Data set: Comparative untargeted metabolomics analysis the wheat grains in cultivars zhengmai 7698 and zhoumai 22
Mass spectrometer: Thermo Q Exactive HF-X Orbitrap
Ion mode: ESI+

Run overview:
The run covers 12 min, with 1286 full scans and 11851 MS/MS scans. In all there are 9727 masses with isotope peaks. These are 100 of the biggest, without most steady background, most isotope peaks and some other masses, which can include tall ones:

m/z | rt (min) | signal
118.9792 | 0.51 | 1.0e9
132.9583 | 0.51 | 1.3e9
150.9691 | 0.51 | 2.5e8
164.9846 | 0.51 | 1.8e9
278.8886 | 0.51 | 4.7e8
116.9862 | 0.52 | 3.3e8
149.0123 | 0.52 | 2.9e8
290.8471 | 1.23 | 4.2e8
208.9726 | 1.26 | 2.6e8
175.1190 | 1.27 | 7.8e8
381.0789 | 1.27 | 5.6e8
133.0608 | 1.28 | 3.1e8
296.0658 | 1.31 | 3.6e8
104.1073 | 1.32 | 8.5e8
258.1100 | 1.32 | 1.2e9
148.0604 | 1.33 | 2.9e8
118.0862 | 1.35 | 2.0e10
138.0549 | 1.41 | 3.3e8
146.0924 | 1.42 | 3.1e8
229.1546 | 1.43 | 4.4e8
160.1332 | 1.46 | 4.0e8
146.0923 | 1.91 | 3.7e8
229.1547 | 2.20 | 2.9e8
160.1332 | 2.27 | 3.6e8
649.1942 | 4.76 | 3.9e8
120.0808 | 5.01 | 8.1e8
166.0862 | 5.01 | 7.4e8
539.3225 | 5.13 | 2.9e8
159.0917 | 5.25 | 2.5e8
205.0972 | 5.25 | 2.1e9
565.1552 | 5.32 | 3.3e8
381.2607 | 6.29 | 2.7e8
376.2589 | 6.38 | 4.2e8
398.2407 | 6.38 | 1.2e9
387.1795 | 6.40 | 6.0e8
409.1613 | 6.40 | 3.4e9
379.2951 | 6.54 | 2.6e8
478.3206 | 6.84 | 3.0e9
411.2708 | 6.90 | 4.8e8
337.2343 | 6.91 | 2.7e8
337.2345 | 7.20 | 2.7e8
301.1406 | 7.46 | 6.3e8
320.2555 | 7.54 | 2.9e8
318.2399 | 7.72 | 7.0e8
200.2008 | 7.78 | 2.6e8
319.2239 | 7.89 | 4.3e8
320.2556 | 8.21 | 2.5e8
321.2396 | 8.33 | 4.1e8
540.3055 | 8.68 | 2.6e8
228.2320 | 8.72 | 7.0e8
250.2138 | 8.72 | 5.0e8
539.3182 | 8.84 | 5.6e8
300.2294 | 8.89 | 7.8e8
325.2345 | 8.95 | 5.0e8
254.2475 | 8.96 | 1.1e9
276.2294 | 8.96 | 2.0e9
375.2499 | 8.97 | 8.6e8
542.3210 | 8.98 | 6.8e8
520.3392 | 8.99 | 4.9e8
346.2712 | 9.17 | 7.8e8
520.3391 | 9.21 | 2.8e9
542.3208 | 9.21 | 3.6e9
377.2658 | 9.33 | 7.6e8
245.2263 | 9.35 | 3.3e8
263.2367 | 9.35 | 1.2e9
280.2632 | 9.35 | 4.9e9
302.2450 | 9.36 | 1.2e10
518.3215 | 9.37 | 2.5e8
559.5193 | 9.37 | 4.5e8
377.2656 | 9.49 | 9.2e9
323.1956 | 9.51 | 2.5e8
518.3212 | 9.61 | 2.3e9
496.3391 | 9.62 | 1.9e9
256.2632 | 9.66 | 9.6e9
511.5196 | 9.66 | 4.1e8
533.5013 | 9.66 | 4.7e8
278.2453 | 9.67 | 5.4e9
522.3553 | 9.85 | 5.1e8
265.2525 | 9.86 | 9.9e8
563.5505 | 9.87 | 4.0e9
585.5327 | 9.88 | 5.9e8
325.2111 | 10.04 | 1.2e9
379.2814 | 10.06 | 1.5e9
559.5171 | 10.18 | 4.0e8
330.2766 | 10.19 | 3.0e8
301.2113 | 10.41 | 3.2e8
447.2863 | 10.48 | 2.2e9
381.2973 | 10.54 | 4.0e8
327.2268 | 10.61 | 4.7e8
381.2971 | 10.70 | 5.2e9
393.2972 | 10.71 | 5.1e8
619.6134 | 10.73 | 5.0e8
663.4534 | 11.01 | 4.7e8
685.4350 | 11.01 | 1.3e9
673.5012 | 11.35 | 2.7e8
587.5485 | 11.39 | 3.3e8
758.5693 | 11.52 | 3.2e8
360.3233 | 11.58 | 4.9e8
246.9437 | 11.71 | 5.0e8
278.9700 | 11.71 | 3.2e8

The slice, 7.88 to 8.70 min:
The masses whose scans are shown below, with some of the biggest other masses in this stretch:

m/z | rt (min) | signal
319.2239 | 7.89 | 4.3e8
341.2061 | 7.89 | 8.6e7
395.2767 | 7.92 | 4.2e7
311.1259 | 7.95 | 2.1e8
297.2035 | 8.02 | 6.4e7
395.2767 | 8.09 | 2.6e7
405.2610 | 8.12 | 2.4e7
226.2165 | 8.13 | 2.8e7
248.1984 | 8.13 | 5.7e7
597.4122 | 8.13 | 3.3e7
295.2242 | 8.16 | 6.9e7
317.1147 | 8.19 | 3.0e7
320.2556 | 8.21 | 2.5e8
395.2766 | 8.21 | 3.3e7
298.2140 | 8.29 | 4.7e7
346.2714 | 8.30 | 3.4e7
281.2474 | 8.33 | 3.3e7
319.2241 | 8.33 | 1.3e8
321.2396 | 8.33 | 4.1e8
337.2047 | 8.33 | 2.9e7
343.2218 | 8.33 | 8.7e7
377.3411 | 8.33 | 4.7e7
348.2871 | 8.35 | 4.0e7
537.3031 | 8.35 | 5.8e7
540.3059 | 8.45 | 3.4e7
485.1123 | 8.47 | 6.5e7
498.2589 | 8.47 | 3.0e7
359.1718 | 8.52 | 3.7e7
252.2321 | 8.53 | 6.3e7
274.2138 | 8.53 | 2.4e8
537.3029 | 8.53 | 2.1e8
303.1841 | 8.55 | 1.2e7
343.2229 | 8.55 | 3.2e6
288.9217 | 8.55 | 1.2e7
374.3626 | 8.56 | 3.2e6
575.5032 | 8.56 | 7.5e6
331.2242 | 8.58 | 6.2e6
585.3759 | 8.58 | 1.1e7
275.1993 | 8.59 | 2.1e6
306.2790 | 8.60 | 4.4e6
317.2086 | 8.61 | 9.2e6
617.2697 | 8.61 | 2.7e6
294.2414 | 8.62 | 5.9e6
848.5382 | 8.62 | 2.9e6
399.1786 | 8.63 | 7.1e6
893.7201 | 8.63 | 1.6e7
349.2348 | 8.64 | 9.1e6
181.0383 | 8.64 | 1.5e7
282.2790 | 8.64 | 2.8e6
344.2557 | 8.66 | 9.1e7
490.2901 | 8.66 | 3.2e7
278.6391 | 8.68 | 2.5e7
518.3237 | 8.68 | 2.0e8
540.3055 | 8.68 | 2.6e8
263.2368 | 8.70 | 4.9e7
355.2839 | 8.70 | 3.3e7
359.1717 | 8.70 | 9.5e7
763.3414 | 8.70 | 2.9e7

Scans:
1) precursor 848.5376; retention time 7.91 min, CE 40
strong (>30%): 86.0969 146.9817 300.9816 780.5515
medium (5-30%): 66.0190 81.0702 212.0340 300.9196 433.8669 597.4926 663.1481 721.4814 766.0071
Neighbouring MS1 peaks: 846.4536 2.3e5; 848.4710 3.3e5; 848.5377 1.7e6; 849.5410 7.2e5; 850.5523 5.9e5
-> By mass alone: 86.0969 C5H12N+, 81.0702 C6H9+. Commonly read as 86.0969 (leucine or isoleucine immonium), though other structures fit.

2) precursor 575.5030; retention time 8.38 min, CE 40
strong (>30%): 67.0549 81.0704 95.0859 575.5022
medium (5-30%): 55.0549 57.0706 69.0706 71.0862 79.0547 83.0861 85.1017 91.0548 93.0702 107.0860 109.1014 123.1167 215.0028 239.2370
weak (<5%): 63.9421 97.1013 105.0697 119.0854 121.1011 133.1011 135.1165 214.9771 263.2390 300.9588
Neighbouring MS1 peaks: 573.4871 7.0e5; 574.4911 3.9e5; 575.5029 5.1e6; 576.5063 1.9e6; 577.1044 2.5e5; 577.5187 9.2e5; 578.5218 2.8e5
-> Ion C37H67O4+, likely [M+H-H2O]+ of C37H68O5; structure open.
Peak formulas, by exact mass: 55.0549: C4H7+; 57.0706: C4H9+; 67.0549: C5H7+; 69.0706: C5H9+; 71.0862: C5H11+; 79.0547: C6H7+; 81.0704: C6H9+; 83.0861: C6H11+; 85.1017: C6H13+; 91.0548: C7H7+; 93.0702: C7H9+; 95.0859: C7H11+; 97.1013: C7H13+; 105.0697: C8H9+; 107.0860: C8H11+; 109.1014: C8H13+; 119.0854: C9H11+; 121.1011: C9H13+; 123.1167: C9H15+; 133.1011: C10H13+; 135.1165: C10H15+; 239.2370: C16H31O+; 575.5022: C37H67O4+ (precursor)

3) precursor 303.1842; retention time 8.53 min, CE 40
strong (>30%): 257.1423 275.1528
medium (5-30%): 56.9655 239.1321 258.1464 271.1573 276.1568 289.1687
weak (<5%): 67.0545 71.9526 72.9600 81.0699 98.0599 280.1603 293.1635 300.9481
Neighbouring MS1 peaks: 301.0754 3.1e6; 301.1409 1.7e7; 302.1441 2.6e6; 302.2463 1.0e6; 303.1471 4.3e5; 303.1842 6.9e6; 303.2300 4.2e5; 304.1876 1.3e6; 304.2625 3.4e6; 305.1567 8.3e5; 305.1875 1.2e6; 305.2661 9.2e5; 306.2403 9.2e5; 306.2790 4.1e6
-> Reads as metal adduct ion.

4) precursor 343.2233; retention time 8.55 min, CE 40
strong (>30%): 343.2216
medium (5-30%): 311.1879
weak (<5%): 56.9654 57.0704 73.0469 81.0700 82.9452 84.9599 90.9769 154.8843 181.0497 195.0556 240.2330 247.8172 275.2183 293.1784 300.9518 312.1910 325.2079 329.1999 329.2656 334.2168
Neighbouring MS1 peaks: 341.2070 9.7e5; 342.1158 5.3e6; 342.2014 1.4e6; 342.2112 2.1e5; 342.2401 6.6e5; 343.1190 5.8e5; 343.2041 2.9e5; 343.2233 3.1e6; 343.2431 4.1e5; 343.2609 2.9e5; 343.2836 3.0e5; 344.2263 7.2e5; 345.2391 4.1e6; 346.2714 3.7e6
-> By mass alone: 81.0700 C6H9+, 57.0704 C4H9+.

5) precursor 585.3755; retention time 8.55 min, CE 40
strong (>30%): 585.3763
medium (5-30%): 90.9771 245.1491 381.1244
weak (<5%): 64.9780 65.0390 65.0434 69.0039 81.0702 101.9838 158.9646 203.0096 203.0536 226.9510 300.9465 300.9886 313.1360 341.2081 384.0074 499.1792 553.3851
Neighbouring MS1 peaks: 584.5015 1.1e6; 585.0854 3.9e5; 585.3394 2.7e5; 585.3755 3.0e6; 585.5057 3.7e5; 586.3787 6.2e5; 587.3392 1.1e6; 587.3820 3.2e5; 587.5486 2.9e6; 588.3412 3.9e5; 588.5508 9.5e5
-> By mass alone: 81.0702 C6H9+, 65.0390 C5H5+.

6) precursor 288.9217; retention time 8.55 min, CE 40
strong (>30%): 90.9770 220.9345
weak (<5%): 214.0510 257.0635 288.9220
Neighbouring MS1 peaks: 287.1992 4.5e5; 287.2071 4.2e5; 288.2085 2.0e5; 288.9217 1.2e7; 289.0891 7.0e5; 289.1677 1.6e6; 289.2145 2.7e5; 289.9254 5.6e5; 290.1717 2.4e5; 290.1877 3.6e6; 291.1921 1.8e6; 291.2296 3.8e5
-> Reads as inorganic or metal-containing ion.

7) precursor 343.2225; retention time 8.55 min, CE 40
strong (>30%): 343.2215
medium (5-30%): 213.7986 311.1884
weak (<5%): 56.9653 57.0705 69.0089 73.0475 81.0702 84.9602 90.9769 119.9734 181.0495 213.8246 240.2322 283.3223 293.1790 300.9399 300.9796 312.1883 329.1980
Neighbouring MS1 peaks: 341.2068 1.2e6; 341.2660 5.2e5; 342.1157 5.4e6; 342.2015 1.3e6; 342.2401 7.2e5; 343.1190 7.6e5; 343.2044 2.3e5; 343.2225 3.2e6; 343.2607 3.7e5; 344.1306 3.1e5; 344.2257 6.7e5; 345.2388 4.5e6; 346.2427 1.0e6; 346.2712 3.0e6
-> By mass alone: 81.0702 C6H9+, 69.0089 C2HN2O+, 57.0705 C4H9+.

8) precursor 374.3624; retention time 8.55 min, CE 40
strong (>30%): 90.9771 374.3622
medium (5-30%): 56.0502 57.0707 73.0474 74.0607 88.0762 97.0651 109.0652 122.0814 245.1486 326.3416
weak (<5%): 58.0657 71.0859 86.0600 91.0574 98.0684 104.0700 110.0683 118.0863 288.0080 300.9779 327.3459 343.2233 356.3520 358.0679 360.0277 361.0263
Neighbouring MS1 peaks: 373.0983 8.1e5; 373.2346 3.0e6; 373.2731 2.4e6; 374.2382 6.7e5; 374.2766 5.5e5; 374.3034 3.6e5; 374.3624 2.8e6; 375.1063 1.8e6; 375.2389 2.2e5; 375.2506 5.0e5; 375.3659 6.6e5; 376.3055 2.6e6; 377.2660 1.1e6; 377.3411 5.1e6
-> Ion formula C22H48NO3+; adduct and structure open. This scan alone may not settle the call. The spectrum may be mixed.
Peak formulas, by exact mass: 56.0502: C3H6N+; 57.0707: C4H9+; 58.0657: C3H8N+; 71.0859: C5H11+; 74.0607: C3H8NO+; 86.0600: C4H8NO+; 88.0762: C4H10NO+; 97.0651: C6H9O+; 104.0700: C4H10NO2+; 109.0652: C7H9O+; 118.0863: C5H12NO2+; 122.0814: C4H12NO3+; 326.3416: C21H44NO+ loss of CH4O2; 356.3520: C22H46NO2+ loss of H2O; 374.3622: C22H48NO3+ (precursor)

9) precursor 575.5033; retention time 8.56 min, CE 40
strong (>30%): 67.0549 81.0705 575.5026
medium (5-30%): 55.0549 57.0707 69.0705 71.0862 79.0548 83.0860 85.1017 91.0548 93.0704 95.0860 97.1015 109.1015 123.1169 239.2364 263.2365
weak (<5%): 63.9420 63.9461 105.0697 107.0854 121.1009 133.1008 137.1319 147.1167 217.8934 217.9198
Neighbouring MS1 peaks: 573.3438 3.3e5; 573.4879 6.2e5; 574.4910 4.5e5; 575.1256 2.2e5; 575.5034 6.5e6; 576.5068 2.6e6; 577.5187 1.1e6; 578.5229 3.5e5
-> Ion C37H67O4+, likely [M+H-H2O]+ of C37H68O5; structure open.
Peak formulas, by exact mass: 55.0549: C4H7+; 57.0707: C4H9+; 67.0549: C5H7+; 69.0705: C5H9+; 71.0862: C5H11+; 79.0548: C6H7+; 81.0705: C6H9+; 83.0860: C6H11+; 85.1017: C6H13+; 91.0548: C7H7+; 93.0704: C7H9+; 95.0860: C7H11+; 97.1015: C7H13+; 105.0697: C8H9+; 107.0854: C8H11+; 109.1015: C8H13+; 121.1009: C9H13+; 123.1169: C9H15+; 133.1008: C10H13+; 137.1319: C10H17+; 147.1167: C11H15+; 575.5026: C37H67O4+ (precursor)

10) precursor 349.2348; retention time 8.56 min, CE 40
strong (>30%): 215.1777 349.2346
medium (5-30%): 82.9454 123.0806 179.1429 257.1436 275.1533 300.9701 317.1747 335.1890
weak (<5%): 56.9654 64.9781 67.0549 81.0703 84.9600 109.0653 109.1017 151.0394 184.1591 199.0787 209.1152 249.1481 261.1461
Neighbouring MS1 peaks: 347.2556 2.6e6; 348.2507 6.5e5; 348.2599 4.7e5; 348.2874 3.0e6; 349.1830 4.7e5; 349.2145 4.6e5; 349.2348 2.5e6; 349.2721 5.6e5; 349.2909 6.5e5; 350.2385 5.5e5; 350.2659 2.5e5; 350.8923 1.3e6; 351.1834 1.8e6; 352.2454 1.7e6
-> By mass alone: 123.0806 C8H11O+, 109.1017 C8H13+, 109.0653 C7H9O+, 81.0703 C6H9+, 67.0549 C5H7+.

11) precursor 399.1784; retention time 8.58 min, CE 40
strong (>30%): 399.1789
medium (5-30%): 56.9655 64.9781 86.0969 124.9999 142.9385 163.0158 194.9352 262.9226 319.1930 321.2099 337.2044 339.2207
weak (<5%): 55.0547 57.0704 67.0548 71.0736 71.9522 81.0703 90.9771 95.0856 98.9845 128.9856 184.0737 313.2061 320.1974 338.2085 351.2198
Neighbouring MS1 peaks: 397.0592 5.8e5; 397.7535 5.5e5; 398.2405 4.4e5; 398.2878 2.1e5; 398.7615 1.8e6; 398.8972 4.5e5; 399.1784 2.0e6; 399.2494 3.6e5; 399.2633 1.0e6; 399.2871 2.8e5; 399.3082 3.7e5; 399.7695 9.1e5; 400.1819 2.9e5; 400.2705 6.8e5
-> By mass alone: 95.0856 C7H11+, 86.0969 C5H12N+, 81.0703 C6H9+, 67.0548 C5H7+, 57.0704 C4H9+, 55.0547 C4H7+. The spectrum may be mixed.

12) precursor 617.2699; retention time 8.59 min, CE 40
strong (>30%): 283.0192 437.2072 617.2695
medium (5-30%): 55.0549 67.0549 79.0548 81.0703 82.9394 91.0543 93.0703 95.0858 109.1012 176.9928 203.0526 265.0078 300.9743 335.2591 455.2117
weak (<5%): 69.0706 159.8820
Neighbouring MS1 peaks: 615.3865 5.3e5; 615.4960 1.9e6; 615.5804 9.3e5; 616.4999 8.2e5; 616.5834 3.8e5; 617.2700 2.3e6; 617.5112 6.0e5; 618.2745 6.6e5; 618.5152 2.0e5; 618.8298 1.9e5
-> A weak lead: LPI 18:3, C27H47O12P, [M+Na]+.
Peak formulas, by exact mass: 55.0549: C4H7+; 67.0549: C5H7+; 69.0706: C5H9+; 79.0548: C6H7+; 81.0703: C6H9+; 91.0543: C7H7+; 93.0703: C7H9+; 95.0858: C7H11+; 109.1012: C8H13+; 176.9928: C3H7NaO5P+; 203.0526: C6H12NaO6+; 283.0192: C6H13NaO9P+; 300.9743: C10H6O9P+; 335.2591: C21H35O3+; 437.2072: C21H35NaO6P+; 617.2695: C27H47NaO12P+ (precursor)

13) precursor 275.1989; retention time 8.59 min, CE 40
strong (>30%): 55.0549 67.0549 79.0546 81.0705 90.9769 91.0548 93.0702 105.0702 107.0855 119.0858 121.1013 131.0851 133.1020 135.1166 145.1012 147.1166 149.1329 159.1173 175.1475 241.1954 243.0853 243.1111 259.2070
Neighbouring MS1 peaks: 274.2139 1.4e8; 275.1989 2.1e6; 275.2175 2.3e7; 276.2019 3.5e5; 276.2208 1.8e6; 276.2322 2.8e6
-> Ion formula C18H27O2+; adduct and structure open. The spectrum may be mixed.
Peak formulas, by exact mass: 55.0549: C4H7+; 67.0549: C5H7+; 79.0546: C6H7+; 81.0705: C6H9+; 91.0548: C7H7+; 93.0702: C7H9+; 105.0702: C8H9+; 107.0855: C8H11+; 119.0858: C9H11+; 121.1013: C9H13+; 131.0851: C10H11+; 133.1020: C10H13+; 135.1166: C10H15+; 145.1012: C11H13+; 147.1166: C11H15+; 149.1329: C11H17+; 159.1173: C12H15+

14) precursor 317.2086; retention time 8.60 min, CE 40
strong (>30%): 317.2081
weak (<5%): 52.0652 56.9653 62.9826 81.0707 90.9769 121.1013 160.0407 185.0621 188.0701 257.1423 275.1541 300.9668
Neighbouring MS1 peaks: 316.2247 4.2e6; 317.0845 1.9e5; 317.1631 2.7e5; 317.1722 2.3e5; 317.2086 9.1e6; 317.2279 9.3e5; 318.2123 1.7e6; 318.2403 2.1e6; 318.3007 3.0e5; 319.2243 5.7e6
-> Ion formula C18H30NaO3+; adduct and structure open. Another ion of the same compound would help confirm this.

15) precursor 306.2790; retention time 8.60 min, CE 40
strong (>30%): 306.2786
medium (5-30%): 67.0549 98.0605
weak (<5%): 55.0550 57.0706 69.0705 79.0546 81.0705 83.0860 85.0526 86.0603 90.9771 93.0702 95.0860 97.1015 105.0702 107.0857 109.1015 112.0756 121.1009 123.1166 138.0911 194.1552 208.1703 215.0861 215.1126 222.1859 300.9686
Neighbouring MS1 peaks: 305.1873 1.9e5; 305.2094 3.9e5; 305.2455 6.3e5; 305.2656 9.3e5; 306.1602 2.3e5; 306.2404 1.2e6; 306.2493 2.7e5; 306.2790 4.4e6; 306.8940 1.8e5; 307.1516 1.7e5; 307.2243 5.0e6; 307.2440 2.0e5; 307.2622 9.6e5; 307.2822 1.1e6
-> Ion formula C20H36NO+; adduct and structure open. May be an in-source fragment.
Peak formulas, by exact mass: 55.0550: C4H7+; 57.0706: C4H9+; 67.0549: C5H7+; 69.0705: C5H9+; 79.0546: C6H7+; 81.0705: C6H9+; 83.0860: C6H11+; 86.0603: C4H8NO+; 93.0702: C7H9+; 95.0860: C7H11+; 97.1015: C7H13+; 98.0605: C5H8NO+; 105.0702: C8H9+; 107.0857: C8H11+; 109.1015: C8H13+; 112.0756: C6H10NO+; 121.1009: C9H13+; 123.1166: C9H15+; 138.0911: C8H12NO+; 194.1552: C12H20NO+; 208.1703: C13H22NO+ loss of C7H14; 222.1859: C14H24NO+ loss of C6H12; 306.2786: C20H36NO+ (precursor)

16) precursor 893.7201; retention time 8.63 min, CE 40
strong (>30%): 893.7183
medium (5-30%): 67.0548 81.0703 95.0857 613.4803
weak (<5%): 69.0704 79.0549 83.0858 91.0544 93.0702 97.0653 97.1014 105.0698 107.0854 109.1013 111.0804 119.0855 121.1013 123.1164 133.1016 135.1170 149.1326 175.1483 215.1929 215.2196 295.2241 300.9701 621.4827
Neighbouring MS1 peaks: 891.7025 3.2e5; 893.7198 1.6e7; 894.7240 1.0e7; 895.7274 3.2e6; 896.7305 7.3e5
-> Ion formula probably C55H98NaO7+.
Peak formulas, by exact mass: 67.0548: C5H7+; 69.0704: C5H9+; 79.0549: C6H7+; 81.0703: C6H9+; 83.0858: C6H11+; 91.0544: C7H7+; 93.0702: C7H9+; 95.0857: C7H11+; 97.0653: C6H9O+; 97.1014: C7H13+; 105.0698: C8H9+; 107.0854: C8H11+; 109.1013: C8H13+; 111.0804: C7H11O+; 119.0855: C9H11+; 121.1013: C9H13+; 123.1164: C9H15+; 133.1016: C10H13+; 135.1170: C10H15+; 149.1326: C11H17+; 175.1483: C13H19+; 295.2241: C16H32NaO3+; 613.4803: C37H66NaO5+; 893.7183: C55H98NaO7+ (precursor)

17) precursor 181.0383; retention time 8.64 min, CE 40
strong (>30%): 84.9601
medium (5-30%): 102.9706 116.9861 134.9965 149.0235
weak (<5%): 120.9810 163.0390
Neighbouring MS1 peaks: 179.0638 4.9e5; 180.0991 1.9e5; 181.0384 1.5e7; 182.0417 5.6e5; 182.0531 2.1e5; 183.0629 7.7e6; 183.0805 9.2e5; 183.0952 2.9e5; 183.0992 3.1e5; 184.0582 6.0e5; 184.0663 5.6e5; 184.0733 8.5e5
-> Reads as inorganic or metal-containing ion.

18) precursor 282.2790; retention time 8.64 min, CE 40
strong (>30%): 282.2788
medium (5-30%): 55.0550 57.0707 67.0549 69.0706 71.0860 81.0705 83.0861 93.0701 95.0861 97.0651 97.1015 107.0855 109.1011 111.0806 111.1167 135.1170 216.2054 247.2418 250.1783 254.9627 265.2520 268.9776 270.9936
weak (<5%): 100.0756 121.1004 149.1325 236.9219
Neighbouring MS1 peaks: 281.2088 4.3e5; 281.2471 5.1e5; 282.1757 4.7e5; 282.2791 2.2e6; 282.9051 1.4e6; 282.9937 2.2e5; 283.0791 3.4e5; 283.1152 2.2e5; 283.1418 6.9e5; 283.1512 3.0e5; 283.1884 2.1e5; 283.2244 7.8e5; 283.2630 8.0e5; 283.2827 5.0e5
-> Ion formula C18H36NO+; adduct and structure open.
Peak formulas, by exact mass: 55.0550: C4H7+; 57.0707: C4H9+; 67.0549: C5H7+; 69.0706: C5H9+; 71.0860: C5H11+; 81.0705: C6H9+; 83.0861: C6H11+; 93.0701: C7H9+; 95.0861: C7H11+; 97.0651: C6H9O+; 97.1015: C7H13+; 100.0756: C5H10NO+; 107.0855: C8H11+; 109.1011: C8H13+; 111.0806: C7H11O+; 111.1167: C8H15+; 135.1170: C10H15+; 149.1325: C11H17+; 247.2418: C18H31+ loss of H2O + NH3; 282.2788: C18H36NO+ (precursor)

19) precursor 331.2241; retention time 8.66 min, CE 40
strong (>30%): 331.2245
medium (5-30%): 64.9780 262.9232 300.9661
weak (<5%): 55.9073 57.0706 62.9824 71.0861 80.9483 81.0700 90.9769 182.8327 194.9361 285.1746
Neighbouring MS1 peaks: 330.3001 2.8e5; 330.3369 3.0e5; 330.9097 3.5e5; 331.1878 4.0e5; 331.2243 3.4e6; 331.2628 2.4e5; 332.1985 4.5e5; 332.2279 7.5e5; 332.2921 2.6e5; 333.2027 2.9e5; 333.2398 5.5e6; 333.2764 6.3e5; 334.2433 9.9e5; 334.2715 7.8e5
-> Ion formula C19H32NaO3+; adduct and structure open. Another ion of the same compound would help confirm this.

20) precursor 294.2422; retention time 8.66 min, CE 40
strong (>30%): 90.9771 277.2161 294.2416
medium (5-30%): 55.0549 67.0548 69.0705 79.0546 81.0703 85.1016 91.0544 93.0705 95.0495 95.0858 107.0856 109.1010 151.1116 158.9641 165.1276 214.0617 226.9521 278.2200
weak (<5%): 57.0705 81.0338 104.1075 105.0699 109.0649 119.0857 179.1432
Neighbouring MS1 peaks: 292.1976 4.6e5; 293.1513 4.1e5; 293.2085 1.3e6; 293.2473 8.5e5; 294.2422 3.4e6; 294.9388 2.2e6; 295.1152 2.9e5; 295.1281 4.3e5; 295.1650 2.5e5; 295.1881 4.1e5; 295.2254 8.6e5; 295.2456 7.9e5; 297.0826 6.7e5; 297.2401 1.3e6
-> Neutral losses: NH3 to 277.2161. By mass alone: 165.1276 C11H17O+, 109.1010 C8H13+, 107.0856 C8H11+, 95.0858 C7H11+, 95.0495 C6H7O+, 93.0705 C7H9+, 91.0544 C7H7+, 85.1016 C6H13+, 81.0703 C6H9+, 79.0546 C6H7+, 69.0705 C5H9+, 67.0548 C5H7+, 55.0549 C4H7+.

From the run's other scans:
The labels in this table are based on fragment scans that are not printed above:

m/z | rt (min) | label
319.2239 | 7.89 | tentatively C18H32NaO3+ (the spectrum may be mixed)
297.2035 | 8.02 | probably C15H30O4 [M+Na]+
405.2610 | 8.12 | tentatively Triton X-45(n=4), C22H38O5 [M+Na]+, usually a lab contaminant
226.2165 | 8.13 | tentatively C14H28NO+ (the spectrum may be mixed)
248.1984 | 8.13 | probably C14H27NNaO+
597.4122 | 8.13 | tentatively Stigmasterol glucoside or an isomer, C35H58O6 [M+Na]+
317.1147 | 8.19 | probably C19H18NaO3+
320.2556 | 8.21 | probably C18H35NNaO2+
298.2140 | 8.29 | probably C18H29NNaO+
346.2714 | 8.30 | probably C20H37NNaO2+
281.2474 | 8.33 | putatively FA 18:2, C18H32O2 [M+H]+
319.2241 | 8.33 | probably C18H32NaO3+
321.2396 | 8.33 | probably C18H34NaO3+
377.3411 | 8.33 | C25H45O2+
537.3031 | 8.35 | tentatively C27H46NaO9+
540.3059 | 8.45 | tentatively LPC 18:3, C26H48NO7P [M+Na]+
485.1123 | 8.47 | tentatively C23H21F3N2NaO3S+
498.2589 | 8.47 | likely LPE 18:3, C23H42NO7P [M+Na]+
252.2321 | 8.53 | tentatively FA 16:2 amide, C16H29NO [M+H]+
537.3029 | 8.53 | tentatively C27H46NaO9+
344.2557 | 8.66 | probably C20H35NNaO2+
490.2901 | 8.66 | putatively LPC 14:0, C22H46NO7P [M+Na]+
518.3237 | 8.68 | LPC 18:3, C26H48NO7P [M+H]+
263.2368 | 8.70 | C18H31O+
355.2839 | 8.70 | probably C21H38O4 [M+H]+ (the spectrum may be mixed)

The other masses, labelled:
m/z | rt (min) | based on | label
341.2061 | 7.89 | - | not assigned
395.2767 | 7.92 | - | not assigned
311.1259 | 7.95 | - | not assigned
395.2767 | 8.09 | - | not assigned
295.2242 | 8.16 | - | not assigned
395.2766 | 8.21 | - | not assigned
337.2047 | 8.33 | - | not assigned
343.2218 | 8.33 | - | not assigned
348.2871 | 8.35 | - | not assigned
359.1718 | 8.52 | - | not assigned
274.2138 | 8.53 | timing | probably [M+Na]+ of the molecule that gives 252.2321 (tentatively FA 16:2 amide)
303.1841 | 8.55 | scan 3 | probably a metal adduct ion
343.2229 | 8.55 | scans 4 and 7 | not assigned
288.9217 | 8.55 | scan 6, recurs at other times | probably an inorganic or metal-containing ion (perhaps background, or a peak's tail)
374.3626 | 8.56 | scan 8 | probably C22H48NO3+ (the spectrum may be mixed)
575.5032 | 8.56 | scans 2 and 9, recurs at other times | probably C37H68O5 [M+H-H2O]+ (perhaps background, or a peak's tail)
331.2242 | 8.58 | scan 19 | probably C19H32NaO3+
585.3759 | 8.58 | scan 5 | not assigned
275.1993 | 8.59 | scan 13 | C18H27O2+ (the spectrum may be mixed)
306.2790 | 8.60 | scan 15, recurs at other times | C20H36NO+ (perhaps background, or a peak's tail)
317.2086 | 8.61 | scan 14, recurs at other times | probably C18H30NaO3+ (perhaps background, or a peak's tail)
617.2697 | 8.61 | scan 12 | tentatively LPI 18:3, C27H47O12P [M+Na]+
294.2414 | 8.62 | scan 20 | not assigned
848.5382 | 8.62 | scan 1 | not assigned
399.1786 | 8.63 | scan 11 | not assigned
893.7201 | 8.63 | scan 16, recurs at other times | tentatively C55H98NaO7+ (perhaps background, or a peak's tail)
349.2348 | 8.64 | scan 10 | not assigned
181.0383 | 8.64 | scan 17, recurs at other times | probably an inorganic or metal-containing ion (perhaps background, or a peak's tail)
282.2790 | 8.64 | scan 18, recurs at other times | C18H36NO+ (perhaps background, or a peak's tail)
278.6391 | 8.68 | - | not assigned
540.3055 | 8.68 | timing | probably [M+Na]+ of the molecule that gives 518.3237 (LPC 18:3)
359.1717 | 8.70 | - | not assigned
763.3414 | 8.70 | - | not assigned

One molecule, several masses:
- At 8.53 min, 2 masses probably come from one molecule, tentatively FA 16:2 amide (C16H29NO): 252.2321 [M+H]+ and 274.2138 [M+Na]+.
- At 8.68 min, 2 masses probably come from one molecule, LPC 18:3 (C26H48NO7P): 518.3237 [M+H]+ and 540.3055 [M+Na]+.